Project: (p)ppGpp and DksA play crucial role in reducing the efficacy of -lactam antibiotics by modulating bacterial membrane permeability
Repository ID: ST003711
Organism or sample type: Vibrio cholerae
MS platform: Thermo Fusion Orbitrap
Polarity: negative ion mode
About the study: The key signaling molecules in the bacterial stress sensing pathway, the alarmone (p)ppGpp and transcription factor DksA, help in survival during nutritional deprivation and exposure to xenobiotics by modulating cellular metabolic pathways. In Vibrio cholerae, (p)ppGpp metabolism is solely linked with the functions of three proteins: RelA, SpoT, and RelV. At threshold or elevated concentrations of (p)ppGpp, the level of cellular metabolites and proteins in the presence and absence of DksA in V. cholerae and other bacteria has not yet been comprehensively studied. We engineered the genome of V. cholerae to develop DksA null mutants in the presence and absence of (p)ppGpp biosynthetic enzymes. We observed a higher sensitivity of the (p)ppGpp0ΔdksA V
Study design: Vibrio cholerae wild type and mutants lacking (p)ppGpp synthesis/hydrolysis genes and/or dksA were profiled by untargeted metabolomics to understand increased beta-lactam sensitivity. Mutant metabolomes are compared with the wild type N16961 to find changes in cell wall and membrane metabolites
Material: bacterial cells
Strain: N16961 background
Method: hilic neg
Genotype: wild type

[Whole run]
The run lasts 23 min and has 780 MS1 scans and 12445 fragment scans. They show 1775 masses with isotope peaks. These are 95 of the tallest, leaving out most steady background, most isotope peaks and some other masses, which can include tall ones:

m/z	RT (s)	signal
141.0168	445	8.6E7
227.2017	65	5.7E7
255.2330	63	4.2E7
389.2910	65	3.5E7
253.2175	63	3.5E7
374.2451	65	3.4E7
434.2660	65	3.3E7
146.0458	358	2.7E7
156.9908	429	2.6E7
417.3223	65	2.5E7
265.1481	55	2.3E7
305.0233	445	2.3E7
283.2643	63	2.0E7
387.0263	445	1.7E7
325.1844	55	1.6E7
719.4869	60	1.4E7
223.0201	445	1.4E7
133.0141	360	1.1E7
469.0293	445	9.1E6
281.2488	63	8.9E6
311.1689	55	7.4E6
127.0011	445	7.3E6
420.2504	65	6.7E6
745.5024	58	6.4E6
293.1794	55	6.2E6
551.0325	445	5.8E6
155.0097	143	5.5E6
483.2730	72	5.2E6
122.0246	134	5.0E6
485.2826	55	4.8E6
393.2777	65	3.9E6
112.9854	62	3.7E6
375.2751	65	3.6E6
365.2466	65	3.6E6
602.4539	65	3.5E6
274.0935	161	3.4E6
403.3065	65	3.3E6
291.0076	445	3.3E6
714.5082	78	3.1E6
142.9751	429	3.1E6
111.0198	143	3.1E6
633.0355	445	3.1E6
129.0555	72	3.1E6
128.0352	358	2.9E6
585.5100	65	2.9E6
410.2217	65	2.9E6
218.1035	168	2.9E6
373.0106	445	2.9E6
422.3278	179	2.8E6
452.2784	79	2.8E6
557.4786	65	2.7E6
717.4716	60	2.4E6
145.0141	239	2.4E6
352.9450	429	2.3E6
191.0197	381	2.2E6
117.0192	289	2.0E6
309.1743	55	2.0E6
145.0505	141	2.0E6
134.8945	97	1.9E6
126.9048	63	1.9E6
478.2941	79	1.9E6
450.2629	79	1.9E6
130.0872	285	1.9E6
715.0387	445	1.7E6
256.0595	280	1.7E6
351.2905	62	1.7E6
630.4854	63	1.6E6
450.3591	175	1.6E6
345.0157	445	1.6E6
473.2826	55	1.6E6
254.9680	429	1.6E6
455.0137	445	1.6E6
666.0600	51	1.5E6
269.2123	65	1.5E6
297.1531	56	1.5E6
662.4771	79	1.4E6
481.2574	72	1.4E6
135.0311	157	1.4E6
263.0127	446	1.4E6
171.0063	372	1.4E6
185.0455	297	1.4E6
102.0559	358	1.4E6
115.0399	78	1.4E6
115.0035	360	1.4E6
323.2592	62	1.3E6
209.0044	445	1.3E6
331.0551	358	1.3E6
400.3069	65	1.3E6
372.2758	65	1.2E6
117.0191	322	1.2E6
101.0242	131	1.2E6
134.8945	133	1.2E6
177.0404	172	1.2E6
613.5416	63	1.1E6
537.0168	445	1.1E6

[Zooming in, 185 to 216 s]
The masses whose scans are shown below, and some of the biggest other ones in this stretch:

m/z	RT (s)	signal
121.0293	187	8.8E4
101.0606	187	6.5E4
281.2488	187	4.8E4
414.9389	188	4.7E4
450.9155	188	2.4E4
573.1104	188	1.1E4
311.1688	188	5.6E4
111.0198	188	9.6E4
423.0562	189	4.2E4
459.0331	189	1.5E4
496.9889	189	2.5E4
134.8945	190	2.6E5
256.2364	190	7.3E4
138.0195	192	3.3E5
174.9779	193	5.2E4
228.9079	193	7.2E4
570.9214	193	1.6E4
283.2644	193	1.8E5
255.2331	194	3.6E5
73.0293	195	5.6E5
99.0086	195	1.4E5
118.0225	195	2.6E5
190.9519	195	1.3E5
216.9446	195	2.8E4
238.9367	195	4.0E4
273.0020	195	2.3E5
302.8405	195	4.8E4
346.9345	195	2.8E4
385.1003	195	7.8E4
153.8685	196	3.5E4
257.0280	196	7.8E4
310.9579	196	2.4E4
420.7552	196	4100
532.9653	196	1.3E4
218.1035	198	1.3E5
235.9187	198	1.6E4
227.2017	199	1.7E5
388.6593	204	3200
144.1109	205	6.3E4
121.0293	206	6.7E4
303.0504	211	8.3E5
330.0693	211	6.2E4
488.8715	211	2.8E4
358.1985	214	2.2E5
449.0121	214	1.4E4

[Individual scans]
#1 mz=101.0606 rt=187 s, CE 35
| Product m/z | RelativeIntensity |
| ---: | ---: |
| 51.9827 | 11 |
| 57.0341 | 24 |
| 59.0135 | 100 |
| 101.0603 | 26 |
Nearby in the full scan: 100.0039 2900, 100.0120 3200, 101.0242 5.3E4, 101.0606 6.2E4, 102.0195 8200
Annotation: Ion C5H9O2-, likely [M-H]- of C5H10O2; structure open. A better scan would help confirm this.
Fragment ions: 101.0603 precursor; 59.0135 C2H3O2-; 57.0341 C3H5O-

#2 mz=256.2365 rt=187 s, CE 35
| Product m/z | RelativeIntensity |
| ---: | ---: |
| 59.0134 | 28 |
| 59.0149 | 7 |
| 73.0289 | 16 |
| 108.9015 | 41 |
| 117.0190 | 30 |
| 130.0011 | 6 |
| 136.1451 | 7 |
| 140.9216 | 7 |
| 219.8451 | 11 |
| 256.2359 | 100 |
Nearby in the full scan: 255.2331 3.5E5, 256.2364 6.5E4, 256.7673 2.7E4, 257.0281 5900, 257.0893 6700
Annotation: Composition C16H31O2-; not identified further. The selected precursor is its M+1 isotope peak.

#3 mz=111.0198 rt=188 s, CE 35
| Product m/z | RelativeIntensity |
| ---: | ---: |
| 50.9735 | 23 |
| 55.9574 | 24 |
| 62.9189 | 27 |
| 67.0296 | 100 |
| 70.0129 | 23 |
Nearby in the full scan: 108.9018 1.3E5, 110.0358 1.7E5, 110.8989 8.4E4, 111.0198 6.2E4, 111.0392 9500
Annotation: Ion C4H3N2O2-, likely [M-H]- of C4H4N2O2; structure open. A better scan would help confirm this. The spectrum may be mixed.
Fragment ions: 67.0296 C3H3N2-
Chance of each structure for C4H4N2O2 [M-H]-: 3H-imidazole-4-carboxylic acid, O=C(O)c1c[nH]cn1 0.20; 1H-pyrazole-5-carboxylic acid, O=C(O)c1cc[nH]n1 0.03; Uracil, O=c1cc[nH]c(=O)[nH]1 0.03; other 0.74

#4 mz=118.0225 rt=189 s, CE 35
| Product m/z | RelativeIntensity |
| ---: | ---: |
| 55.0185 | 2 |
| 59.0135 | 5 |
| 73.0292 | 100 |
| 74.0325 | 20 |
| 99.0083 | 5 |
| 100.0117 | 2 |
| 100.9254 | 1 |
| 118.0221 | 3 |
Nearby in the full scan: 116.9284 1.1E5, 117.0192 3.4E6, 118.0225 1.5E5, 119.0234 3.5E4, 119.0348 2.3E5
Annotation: Ion formula probably C4H5O4-. The selected precursor is its M+1 isotope peak.

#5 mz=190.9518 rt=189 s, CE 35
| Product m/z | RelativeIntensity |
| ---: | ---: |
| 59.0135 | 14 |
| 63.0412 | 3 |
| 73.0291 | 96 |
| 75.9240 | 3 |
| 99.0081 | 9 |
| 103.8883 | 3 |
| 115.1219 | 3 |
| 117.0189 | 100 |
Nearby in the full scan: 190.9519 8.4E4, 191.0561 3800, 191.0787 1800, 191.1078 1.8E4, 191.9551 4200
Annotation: No confident formula. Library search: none.

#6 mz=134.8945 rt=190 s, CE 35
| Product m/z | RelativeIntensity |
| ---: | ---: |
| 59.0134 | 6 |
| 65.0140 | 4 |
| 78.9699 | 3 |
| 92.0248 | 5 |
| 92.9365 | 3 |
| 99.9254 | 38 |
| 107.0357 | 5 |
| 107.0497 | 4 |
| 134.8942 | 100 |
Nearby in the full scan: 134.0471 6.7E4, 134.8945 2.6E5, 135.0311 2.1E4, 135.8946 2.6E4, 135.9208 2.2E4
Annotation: No confident formula. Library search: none.

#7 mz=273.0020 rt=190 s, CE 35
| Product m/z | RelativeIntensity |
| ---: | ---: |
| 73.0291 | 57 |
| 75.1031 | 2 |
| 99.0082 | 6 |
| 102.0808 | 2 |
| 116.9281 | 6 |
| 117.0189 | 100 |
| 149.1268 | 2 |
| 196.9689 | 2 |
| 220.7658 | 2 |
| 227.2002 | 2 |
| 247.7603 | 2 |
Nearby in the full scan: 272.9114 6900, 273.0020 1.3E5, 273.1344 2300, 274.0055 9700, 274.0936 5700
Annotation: Candidate ion formulas, none certain: C6H10O10P- 0.88. The first would be C6H11O10P as [M-H]-. If C6H10O10P-: assigned ions: 117.0189 C4H5O4-, 99.0082 C4H3O3-, 73.0291 C3H5O2-. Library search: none.

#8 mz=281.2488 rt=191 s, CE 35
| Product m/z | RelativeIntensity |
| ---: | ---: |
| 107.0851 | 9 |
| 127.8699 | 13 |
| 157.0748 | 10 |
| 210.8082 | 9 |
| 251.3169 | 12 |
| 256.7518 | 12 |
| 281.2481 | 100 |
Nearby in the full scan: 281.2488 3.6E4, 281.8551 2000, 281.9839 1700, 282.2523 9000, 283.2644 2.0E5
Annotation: Ion formula probably C18H33O2-.

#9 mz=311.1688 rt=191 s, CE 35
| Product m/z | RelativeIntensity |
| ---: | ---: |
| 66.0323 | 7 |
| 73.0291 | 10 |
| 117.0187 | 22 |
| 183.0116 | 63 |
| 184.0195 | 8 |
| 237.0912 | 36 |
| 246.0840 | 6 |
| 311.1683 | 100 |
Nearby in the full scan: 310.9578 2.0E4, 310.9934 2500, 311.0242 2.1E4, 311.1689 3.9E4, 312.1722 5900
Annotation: Ion C17H27O3S-, likely [M-H]- of C17H28O3S; structure open. Likely class: Benzene and substituted derivatives. A better scan would help confirm this. The spectrum may be mixed.
Fragment ions: 311.1683 precursor; 184.0195 C8H8O3S-•; 183.0116 C8H7O3S-; 73.0291 C3H5O2-
Chance of each structure for C17H28O3S [M-H]-: 4-undecan-3-ylbenzenesulfonic acid, CCCCCCCCC(CC)c1ccc(S(=O)(=O)O)cc1 0.12; 4-undecan-6-ylbenzenesulfonic acid, CCCCCC(CCCCC)c1ccc(S(=O)(=O)O)cc1 0.10; C11-LAS, CCCCCCC(CCCC)c1ccc(S(=O)(=O)O)cc1 0.06; 4-undecan-2-ylbenzenesulfonic acid, CCCCCCCCCC(C)c1ccc(S(=O)(=O)O)cc1 0.06; other 0.66

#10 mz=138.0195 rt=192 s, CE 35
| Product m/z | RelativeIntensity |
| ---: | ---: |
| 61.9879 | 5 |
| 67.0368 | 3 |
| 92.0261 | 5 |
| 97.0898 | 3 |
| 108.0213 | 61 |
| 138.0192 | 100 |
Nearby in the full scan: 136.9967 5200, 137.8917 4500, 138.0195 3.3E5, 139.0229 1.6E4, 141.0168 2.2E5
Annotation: Ion C6H4NO3-, likely [M-H]- of C6H5NO3; structure open.

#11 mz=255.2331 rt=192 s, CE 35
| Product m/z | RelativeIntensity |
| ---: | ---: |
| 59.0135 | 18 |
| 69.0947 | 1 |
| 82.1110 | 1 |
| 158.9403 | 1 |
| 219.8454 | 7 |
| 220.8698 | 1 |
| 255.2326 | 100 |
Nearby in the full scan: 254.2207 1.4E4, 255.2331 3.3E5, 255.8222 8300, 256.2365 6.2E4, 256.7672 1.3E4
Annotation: Ion formula probably C16H31O2-.
Fragment ions: 255.2326 precursor; 59.0135 C2H3O2-
Chance of each structure for C16H32O2 [M-H]-: tetradecan-2-yl acetate, CCCCCCCCCCCCC(C)OC(C)=O 0.07; Tetradecyl acetate, CCCCCCCCCCCCCCOC(C)=O 0.04; other 0.89

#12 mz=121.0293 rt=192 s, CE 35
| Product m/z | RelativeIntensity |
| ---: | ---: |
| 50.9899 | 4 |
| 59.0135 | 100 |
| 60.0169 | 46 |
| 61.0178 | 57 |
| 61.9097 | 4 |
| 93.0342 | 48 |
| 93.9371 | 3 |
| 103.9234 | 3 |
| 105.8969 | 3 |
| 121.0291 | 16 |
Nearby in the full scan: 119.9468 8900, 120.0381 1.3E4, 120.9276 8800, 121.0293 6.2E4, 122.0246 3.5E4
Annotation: Ion C7H5O2-, likely [M-H]- of C7H6O2; structure open.

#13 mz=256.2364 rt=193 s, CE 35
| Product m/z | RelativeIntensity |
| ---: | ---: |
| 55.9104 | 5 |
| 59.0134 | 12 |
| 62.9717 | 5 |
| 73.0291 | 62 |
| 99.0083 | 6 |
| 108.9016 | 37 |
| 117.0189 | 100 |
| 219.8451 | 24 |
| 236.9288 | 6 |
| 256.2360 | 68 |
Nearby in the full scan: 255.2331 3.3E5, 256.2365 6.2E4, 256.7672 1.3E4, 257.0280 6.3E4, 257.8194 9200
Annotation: Ion formula probably C16H31O2-. The selected precursor is its M+1 isotope peak.

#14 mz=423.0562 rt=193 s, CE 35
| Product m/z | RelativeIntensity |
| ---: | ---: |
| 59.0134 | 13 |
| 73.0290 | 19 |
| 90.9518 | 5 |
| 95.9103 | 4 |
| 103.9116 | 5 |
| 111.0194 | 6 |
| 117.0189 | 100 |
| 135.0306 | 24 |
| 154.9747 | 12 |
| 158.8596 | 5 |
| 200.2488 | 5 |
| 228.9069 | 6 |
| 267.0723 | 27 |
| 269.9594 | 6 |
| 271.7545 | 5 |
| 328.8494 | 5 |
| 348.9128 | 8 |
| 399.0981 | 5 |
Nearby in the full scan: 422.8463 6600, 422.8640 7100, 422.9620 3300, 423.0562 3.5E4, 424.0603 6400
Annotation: Candidate ion formulas, none certain: C12H16N4O11P- 0.81. The first would be C12H17N4O11P as [M-H]-. If C12H16N4O11P-: fragments: 267.0723 C10H11N4O5-, 154.9747 C2H4O6P-, 135.0306 C5H3N4O-, 117.0189 C4H5O4-, 111.0194 C4H3N2O2-, 73.0290 C3H5O2-, 59.0134 C2H3O2-. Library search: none.

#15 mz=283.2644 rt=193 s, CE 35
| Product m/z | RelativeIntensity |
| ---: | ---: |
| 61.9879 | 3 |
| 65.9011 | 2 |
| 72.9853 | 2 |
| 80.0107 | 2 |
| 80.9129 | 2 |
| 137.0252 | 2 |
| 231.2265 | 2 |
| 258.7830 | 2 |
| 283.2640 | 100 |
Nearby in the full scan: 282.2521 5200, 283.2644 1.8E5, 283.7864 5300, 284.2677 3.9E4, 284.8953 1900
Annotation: Ion formula probably C18H35O2-.

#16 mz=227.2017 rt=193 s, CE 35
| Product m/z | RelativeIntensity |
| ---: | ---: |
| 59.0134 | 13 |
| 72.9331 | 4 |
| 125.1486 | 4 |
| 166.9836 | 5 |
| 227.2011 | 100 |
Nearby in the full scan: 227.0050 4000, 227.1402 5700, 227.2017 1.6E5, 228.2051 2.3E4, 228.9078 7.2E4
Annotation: Ion C14H27O2-, likely [M-H]- of C14H28O2; structure open.

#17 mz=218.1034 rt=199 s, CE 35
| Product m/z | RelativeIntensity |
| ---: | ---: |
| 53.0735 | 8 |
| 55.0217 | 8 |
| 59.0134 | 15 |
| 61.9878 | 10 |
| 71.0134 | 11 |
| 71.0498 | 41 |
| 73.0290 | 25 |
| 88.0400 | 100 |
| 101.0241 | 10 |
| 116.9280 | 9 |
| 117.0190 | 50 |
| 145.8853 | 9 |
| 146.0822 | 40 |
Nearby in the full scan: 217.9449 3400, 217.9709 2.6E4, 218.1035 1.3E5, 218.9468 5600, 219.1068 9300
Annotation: Composition C9H16NO5-; not identified further.
Fragment ions: 146.0822 C6H12NO3-; 117.0190 C4H5O4-; 101.0241 C4H5O3-; 88.0400 C3H6NO2-; 73.0290 C3H5O2-; 71.0498 C4H7O-; 71.0134 C3H3O2-; 59.0134 C2H3O2-

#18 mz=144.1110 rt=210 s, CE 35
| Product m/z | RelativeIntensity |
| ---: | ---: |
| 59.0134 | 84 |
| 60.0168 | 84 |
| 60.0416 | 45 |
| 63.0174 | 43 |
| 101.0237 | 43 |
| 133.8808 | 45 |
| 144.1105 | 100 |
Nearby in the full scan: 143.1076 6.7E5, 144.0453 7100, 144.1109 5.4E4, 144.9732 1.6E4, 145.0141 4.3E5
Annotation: Composition C8H15O2-; not identified further. The selected precursor is its M+1 isotope peak.

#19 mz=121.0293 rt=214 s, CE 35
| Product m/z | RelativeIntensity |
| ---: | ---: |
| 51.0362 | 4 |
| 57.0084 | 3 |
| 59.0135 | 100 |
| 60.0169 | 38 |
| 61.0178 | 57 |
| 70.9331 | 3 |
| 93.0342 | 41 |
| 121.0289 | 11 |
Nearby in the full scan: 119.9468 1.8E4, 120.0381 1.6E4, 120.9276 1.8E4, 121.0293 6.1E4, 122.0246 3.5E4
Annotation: Ion C7H5O2-, likely [M-H]- of C7H6O2; structure open.

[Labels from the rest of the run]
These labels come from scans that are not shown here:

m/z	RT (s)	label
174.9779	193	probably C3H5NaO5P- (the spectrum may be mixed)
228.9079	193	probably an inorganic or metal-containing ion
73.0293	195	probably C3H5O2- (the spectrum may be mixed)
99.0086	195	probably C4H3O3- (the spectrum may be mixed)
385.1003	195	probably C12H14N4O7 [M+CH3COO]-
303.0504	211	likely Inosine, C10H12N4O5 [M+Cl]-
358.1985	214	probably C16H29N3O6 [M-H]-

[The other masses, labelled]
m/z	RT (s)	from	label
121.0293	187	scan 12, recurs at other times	probably C7H6O2 [M-H]- (perhaps background, or a peak's tail)
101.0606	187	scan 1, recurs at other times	probably C5H10O2 [M-H]- (perhaps background, or a peak's tail)
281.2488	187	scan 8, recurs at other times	tentatively C18H33O2- (perhaps background, or a peak's tail)
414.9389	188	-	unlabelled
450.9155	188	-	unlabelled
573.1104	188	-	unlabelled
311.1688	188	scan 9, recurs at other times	probably C17H28O3S [M-H]- (the spectrum may be mixed) (perhaps background, or a peak's tail)
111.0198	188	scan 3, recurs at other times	probably C4H4N2O2 [M-H]- (the spectrum may be mixed) (perhaps background, or a peak's tail)
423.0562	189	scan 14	unlabelled
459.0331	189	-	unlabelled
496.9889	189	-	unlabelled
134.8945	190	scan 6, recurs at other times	unlabelled (perhaps background, or a peak's tail)
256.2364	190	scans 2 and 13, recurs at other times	perhaps an isotope peak of C16H31O2- (perhaps background, or a peak's tail)
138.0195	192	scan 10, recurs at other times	probably C6H5NO3 [M-H]- (perhaps background, or a peak's tail)
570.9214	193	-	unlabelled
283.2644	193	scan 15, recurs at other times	tentatively C18H35O2- (perhaps background, or a peak's tail)
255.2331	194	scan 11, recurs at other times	tentatively C16H31O2- (perhaps background, or a peak's tail)
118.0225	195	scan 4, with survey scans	probably an isotope peak of 117.0192
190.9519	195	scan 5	unlabelled
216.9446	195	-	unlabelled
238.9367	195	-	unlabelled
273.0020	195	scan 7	unlabelled
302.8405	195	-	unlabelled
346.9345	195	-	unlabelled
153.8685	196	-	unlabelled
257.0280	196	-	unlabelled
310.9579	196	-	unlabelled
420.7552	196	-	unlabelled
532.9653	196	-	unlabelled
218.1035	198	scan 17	C9H16NO5-
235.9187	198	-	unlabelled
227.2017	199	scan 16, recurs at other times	probably C14H28O2 [M-H]- (perhaps background, or a peak's tail)
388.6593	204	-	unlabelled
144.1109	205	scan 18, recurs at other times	perhaps an isotope peak of C8H15O2- (perhaps background, or a peak's tail)
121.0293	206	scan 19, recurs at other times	probably C7H6O2 [M-H]- (perhaps background, or a peak's tail)
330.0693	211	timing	probably [M+NO3]- of the molecule that gives 303.0504 (likely Inosine)
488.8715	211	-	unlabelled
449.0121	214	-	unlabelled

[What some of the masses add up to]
- At 211 s, 2 masses probably come from one molecule, likely Inosine (C10H12N4O5): 303.0504 [M+Cl]- and 330.0693 [M+NO3]-.